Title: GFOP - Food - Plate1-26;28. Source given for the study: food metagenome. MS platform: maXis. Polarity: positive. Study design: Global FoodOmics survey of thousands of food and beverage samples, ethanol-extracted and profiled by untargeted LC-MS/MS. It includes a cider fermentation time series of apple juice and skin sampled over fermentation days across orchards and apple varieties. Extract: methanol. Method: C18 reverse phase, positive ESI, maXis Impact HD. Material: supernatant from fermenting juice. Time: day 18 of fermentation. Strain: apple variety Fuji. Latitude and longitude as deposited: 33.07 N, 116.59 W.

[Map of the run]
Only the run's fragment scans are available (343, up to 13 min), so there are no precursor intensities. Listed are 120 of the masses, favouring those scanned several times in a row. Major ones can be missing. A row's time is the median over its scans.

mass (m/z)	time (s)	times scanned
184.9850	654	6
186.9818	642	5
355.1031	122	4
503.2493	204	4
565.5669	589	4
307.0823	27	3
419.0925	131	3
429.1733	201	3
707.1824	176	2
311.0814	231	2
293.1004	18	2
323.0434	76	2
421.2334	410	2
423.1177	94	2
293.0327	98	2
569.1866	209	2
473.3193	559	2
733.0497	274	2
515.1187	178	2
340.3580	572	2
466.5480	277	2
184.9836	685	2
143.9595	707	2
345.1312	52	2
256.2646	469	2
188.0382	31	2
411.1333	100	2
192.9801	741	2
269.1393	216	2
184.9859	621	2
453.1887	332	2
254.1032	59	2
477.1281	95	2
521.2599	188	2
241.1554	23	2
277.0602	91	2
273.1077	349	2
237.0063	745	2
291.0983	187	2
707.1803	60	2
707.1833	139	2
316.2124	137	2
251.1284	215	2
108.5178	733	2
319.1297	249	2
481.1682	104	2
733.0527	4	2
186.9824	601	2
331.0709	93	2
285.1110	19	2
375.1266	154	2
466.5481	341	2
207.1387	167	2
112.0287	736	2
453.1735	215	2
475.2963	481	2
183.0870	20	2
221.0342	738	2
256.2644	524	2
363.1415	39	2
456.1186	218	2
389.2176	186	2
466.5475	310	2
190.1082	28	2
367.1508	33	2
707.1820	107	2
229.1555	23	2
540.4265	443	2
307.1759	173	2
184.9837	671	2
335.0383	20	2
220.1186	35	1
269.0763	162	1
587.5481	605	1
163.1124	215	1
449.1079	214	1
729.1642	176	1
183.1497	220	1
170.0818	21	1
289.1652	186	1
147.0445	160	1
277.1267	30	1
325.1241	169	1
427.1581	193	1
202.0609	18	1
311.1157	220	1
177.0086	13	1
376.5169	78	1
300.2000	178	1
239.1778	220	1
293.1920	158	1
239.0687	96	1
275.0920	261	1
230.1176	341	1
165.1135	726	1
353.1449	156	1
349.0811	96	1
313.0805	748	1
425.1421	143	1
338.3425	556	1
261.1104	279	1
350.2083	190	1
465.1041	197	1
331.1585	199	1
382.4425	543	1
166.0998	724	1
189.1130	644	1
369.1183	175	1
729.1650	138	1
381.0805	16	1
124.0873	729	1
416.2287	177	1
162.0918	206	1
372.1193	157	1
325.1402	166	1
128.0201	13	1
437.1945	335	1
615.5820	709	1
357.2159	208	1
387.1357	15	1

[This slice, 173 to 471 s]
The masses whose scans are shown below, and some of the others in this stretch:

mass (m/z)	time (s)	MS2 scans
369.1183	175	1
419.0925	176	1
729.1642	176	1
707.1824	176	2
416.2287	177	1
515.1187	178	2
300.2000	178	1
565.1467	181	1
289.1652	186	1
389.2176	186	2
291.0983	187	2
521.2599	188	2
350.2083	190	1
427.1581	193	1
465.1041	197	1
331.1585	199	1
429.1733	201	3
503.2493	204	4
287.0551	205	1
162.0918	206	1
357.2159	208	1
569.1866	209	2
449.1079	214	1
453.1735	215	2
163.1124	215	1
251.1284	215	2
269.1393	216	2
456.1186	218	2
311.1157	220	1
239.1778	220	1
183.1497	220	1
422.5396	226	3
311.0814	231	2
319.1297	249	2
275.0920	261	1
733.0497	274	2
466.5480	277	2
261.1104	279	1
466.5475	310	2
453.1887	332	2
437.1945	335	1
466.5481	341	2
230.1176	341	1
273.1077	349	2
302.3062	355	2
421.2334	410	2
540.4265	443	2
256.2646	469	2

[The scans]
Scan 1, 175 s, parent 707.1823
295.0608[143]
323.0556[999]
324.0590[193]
Ion formula probably C32H35O18+. Confidence 0.80.
Peak assignments:
- 295.0608 C17H11O5+
- 323.0556 C18H11O6+

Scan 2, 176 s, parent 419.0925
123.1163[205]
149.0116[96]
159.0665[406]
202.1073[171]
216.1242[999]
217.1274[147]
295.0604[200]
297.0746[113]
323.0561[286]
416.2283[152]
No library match. Formula: undetermined. By mass alone: 123.1163 C9H15+.

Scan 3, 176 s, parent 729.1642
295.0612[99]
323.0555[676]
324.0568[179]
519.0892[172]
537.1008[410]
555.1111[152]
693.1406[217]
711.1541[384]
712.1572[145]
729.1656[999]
Ion formula probably C32H34NaO18+. Confidence 0.59.
Peak assignments:
- 295.0612 C17H11O5+
- 323.0555 C18H11O6+
- 519.0892 C25H20NaO11+
- 537.1008 C25H22NaO12+
- 555.1111 C25H24NaO13+
- 711.1541 C32H32NaO17+ (loss of H2O)
- 729.1656 precursor
Ranked candidates for C32H34O18 [M+Na]+:
- O=C(OC1CC(O)(C(=O)O)CC(O)C1O)C1=Cc2cc(O)c(O)cc2C(c2ccc(O)c(O)c2)C1C(=O)OC1CC(O)(C(=O)O)CC(O)C1O: 0.14
- O=C(C=Cc1cc(O)c2c(c1)C(C(=O)OC1CC(O)(C(=O)O)CC(O)C1O)C(c1ccc(O)c(O)c1)O2)OC1CC(O)(C(=O)O)CC(O)C1O: 0.07
- O=C(C=Cc1cc(O)c2c(c1)C(c1ccc(O)c(O)c1)C(C(=O)OC1CC(O)(C(=O)O)CC(O)C1O)O2)OC1CC(O)(C(=O)O)CC(O)C1O: 0.05
- O=C(C=Cc1cc(O)c(O)c(-c2cc(C=CC(=O)OC3CC(O)(C(=O)O)CC(O)C3O)cc(O)c2O)c1)OC1CC(O)(C(=O)O)CC(O)C1O: 0.04
- O=C(C=Cc1ccc(O)c2c1C(C(=O)OC1CC(O)(C(=O)O)CC(O)C1O)C(c1ccc(O)c(O)c1)O2)OC1CC(O)(C(=O)O)CC(O)C1O: 0.03
- something else: 0.67

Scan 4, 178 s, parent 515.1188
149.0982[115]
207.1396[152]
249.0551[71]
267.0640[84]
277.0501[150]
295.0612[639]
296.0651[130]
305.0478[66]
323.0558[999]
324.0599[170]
Likely formula C25H22O12 ([M+H]+, ion C25H23O12+). Confidence 0.80.
Peak assignments:
- 249.0551 C16H9O3+
- 277.0501 C17H9O4+
- 295.0612 C17H11O5+
- 323.0558 C18H11O6+

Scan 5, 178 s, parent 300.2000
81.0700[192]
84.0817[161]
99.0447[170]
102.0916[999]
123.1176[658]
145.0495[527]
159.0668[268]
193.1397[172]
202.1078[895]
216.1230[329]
Probably not a sample metabolite as such: magnesium adduct ion, MgC12H31NO4Na+. Confidence 0.56.

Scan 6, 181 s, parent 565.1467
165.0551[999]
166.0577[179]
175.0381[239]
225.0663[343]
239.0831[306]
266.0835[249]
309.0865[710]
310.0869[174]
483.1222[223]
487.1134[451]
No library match. Tentative formulas, best first: C28H25N2O11+ 0.12.

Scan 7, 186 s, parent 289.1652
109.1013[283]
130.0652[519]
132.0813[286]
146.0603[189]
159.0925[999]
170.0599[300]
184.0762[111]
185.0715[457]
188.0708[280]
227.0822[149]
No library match. Formula: undetermined. Neutral losses: C6H12O6 to 109.1013. By mass alone: 159.0925 C10H11N2+, 132.0813 C9H10N+, 130.0652 C9H8N+, 109.1013 C8H13+.

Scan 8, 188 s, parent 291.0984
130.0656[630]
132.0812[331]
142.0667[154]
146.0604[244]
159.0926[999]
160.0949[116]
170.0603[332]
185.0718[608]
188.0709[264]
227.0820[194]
Tentatively Malonyltryptophan, O=C(O)CC(=O)NC(Cc1c[nH]c2ccccc12)C(=O)O (C14H14N2O5, [M+H]+). Confidence 0.66. Class: Carboxylic acids and derivatives.
Peak assignments:
- 130.0656 C9H8N+
- 132.0812 C9H10N+
- 146.0604 C9H8NO+
- 159.0926 C10H11N2+
- 170.0603 C11H8NO+
- 185.0718 C11H9N2O+
- 188.0709 C11H10NO2+
- 227.0820 C13H11N2O2+ (loss of CH2O2 + H2O)
Ranked candidates for C14H14N2O5 [M+H]+:
- Malonyltryptophan, O=C(O)CC(=O)NC(Cc1c[nH]c2ccccc12)C(=O)O: 0.66
- something else: 0.34

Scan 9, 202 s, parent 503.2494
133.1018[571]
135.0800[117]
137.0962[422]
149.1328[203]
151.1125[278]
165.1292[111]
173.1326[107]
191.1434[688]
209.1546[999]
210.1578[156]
[M+H]+ of C24H38O11; a weak lead is CC1=C(C=CC(C)OC2OC(COC3OCC(O)C(O)C3O)C(O)C(O)C2O)C(C)(C)CC(=O)C1 or something close to it. Confidence 0.51. Class: Fatty Acyls.
Peak assignments:
- 133.1018 C10H13+
- 135.0800 C9H11O+
- 137.0962 C9H13O+
- 149.1328 C11H17+
- 151.1125 C10H15O+
- 173.1326 C13H17+
- 191.1434 C13H19O+
- 209.1546 C13H21O2+
Ranked candidates for C24H38O11 [M+H]+:
- CC1=C(C=CC(C)OC2OC(COC3OCC(O)C(O)C3O)C(O)C(O)C2O)C(C)(C)CC(=O)C1: 0.25
- CC1=CC(=O)CC(C)(C)C1C=CC(C)OC1OC(COC2OC(CO)C(O)C2O)C(O)C(O)C1O: 0.07
- CC1=C(C=CC(C)OC2OC(CO)C(O)C(O)C2OC2OCC(O)(CO)C2O)C(C)(C)CC(=O)C1: 0.05
- 3-Oxo-alpha-ionol 9-[apiosyl-(1->6)-glucoside], CC1=CC(=O)CC(C)(C)C1C=CC(C)OC1OC(COC2OCC(O)(CO)C2O)C(O)C(O)C1O: 0.03
- something else: 0.60

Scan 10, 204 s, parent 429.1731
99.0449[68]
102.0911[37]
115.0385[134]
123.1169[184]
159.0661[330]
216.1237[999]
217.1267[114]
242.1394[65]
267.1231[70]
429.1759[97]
Composition C18H30NaO10+; not identified further. A better scan would help confirm this. Much of the strong signal is not assigned to this ion.

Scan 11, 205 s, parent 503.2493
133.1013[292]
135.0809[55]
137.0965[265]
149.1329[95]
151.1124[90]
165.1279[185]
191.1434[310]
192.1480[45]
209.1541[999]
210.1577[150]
[M+H]+ of C24H38O11; a weak lead is CC1=C(C=CC(C)OC2OC(COC3OCC(O)C(O)C3O)C(O)C(O)C2O)C(C)(C)CC(=O)C1 or something close to it. Confidence 0.51.
Peak assignments:
- 133.1013 C10H13+
- 135.0809 C9H11O+
- 137.0965 C9H13O+
- 149.1329 C11H17+
- 151.1124 C10H15O+
- 165.1279 C11H17O+
- 191.1434 C13H19O+
- 209.1541 C13H21O2+
Ranked candidates for C24H38O11 [M+H]+:
- CC1=C(C=CC(C)OC2OC(COC3OCC(O)C(O)C3O)C(O)C(O)C2O)C(C)(C)CC(=O)C1: 0.25
- CC1=CC(=O)CC(C)(C)C1C=CC(C)OC1OC(COC2OC(CO)C(O)C2O)C(O)C(O)C1O: 0.07
- CC1=C(C=CC(C)OC2OC(CO)C(O)C(O)C2OC2OCC(O)(CO)C2O)C(C)(C)CC(=O)C1: 0.05
- 3-Oxo-alpha-ionol 9-[apiosyl-(1->6)-glucoside], CC1=CC(=O)CC(C)(C)C1C=CC(C)OC1OC(COC2OCC(O)(CO)C2O)C(O)C(O)C1O: 0.03
- something else: 0.60

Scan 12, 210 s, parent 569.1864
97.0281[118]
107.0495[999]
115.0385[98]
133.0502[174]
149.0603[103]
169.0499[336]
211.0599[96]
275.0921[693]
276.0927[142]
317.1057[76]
Likely formula C26H32O14 ([M+H]+, ion C26H33O14+). Confidence 0.98.
Peak assignments:
- 97.0281 C5H5O2+
- 107.0495 C7H7O+
- 115.0385 C5H7O3+
- 133.0502 C5H9O4+
- 149.0603 C9H9O2+
- 169.0499 C8H9O4+
- 211.0599 C10H11O5+
- 275.0921 C15H15O5+

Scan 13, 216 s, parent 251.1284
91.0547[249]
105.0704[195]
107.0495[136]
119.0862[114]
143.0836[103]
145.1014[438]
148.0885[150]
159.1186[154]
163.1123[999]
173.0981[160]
Likely formula C14H18O4 ([M+H]+, ion C14H19O4+). Confidence 0.73.
Peak assignments:
- 91.0547 C7H7+
- 105.0704 C8H9+
- 107.0495 C7H7O+
- 119.0862 C9H11+
- 145.1014 C11H13+
- 148.0885 C10H12O+•
- 163.1123 C11H15O+ (loss of C3H4O3)

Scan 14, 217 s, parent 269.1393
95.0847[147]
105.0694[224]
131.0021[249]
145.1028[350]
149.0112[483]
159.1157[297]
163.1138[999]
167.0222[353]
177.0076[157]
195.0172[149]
Composition C14H21O5+; not identified further. A better scan would help confirm this. Much of the strong signal is not assigned to this ion.

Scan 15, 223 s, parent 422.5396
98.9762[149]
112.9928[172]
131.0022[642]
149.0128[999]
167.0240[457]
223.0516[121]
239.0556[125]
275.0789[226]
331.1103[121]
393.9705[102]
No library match. Formula: undetermined.

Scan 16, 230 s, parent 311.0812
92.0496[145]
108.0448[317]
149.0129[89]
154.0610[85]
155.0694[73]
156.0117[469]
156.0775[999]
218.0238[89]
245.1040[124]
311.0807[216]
Likely Sulfadimethoxine, COc1cc(NS(=O)(=O)c2ccc(N)cc2)nc(OC)n1 (C12H14N4O4S, [M+H]+). Confidence 0.78. Class: Benzene and substituted derivatives.
Peak assignments:
- 92.0496 C6H6N+
- 108.0448 C6H6NO+
- 154.0610 C6H8N3O2+
- 156.0117 C6H6NO2S+
- 156.0775 C6H10N3O2+
- 218.0238 C6H8N3O4S+ (loss of C6H7N)
- 245.1040 C12H13N4O2+ (loss of H2O2S)
- 311.0807 precursor
Ranked candidates for C12H14N4O4S [M+H]+:
- Sulfadimethoxine, COc1cc(NS(=O)(=O)c2ccc(N)cc2)nc(OC)n1: 0.78
- sulphamoprine, COc1cc(OC)nc(NS(=O)(=O)c2ccc(N)cc2)n1: 0.09
- Sulfadoxine, COc1ncnc(NS(=O)(=O)c2ccc(N)cc2)c1OC: 0.05
- something else: 0.08

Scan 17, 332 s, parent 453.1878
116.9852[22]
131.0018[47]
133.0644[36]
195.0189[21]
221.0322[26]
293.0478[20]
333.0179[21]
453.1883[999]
Ion formula probably C24H30NaO7+. A better scan would help confirm this.

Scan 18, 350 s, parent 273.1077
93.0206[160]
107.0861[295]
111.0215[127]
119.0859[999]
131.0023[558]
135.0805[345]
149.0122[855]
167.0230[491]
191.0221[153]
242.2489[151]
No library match. Formula: undetermined. By mass alone: 119.0859 C9H11+, 107.0861 C8H11+.

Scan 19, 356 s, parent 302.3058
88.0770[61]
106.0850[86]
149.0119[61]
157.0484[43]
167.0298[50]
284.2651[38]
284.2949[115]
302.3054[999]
Likely formula C18H39NO2 ([M+H]+, ion C18H40NO2+).

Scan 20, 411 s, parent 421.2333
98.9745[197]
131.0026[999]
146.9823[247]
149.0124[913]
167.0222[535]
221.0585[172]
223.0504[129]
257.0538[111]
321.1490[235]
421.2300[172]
Likely Tri(butoxyethyl)phosphate, CCCCOCCOP(=O)(OCCOCCCC)OCCOCCCC (C18H39O7P, [M+Na]+). Confidence 0.83.
Peak assignments:
- 146.9823 C2H5NaO4P+
- 421.2300 precursor
Ranked candidates for C18H39O7P [M+Na]+:
- Tri(butoxyethyl)phosphate, CCCCOCCOP(=O)(OCCOCCCC)OCCOCCCC: 0.83
- something else: 0.17

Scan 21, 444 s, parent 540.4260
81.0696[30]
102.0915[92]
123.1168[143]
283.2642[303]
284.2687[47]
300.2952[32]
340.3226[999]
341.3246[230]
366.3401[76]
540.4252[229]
Likely formula C31H57NO6 ([M+H]+, ion C31H58NO6+). Confidence 0.81. Class: Fatty Acyls.
Peak assignments:
- 102.0915 C5H12NO+
- 123.1168 C9H15+
- 283.2642 C18H35O2+
- 340.3226 C21H42NO2+
- 540.4252 precursor
Ranked candidates for C31H57NO6 [M+H]+:
- CCCCCCCCCCCCCCCC(=O)OCCN1C(C)(C)CC(OC(=O)CCC(=O)O)CC1(C)C (in silico): 0.23
- something else: 0.77

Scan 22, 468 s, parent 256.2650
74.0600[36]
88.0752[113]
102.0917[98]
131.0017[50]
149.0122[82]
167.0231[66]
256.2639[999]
Ion formula probably C16H34NO+. Confidence 0.55.
Peak assignments:
- 74.0600 C3H8NO+
- 88.0752 C4H10NO+
- 102.0917 C5H12NO+
- 256.2639 precursor

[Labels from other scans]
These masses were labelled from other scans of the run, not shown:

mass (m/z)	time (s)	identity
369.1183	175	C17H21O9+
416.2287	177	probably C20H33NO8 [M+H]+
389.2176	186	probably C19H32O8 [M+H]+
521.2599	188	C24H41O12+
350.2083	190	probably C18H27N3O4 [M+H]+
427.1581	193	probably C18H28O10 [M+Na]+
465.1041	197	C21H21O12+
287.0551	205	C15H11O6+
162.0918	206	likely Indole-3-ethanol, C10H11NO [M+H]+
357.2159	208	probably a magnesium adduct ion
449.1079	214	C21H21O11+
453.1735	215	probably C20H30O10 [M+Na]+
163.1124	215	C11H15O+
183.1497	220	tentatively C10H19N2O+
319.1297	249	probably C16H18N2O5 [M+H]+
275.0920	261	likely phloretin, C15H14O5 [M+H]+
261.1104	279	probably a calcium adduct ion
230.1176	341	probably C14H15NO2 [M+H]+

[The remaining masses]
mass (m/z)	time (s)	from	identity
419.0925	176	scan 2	unlabelled
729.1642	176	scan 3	tentatively C32H34NaO18+
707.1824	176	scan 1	tentatively C32H35O18+
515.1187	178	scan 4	probably C25H22O12 [M+H]+
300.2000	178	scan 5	probably a magnesium adduct ion
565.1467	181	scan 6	unlabelled
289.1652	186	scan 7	unlabelled
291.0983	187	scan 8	tentatively Malonyltryptophan, C14H14N2O5 [M+H]+
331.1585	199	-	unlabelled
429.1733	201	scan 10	probably C18H30NaO10+ (the spectrum may be mixed)
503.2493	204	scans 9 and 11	tentatively CC1=C(C=CC(C)OC2OC(COC3OCC(O)C(O)C3O)C(O)C(O)C2O)C(C)(C)CC(=O)C1 or an isomer, C24H38O11 [M+H]+
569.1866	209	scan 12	probably C26H32O14 [M+H]+
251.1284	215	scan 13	probably C14H18O4 [M+H]+
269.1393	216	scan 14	probably C14H21O5+ (the spectrum may be mixed)
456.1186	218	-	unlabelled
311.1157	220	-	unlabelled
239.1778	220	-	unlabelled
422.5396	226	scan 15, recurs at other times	unlabelled (perhaps background, or a peak's tail)
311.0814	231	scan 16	likely Sulfadimethoxine, C12H14N4O4S [M+H]+, often an added standard
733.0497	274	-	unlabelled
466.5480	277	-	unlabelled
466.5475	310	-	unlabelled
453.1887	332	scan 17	tentatively C24H30NaO7+
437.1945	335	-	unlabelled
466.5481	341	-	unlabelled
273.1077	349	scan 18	unlabelled
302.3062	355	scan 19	probably C18H39NO2 [M+H]+
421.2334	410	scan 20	likely Tri(butoxyethyl)phosphate, C18H39O7P [M+Na]+, usually a lab contaminant
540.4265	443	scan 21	probably C31H57NO6 [M+H]+
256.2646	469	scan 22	tentatively C16H34NO+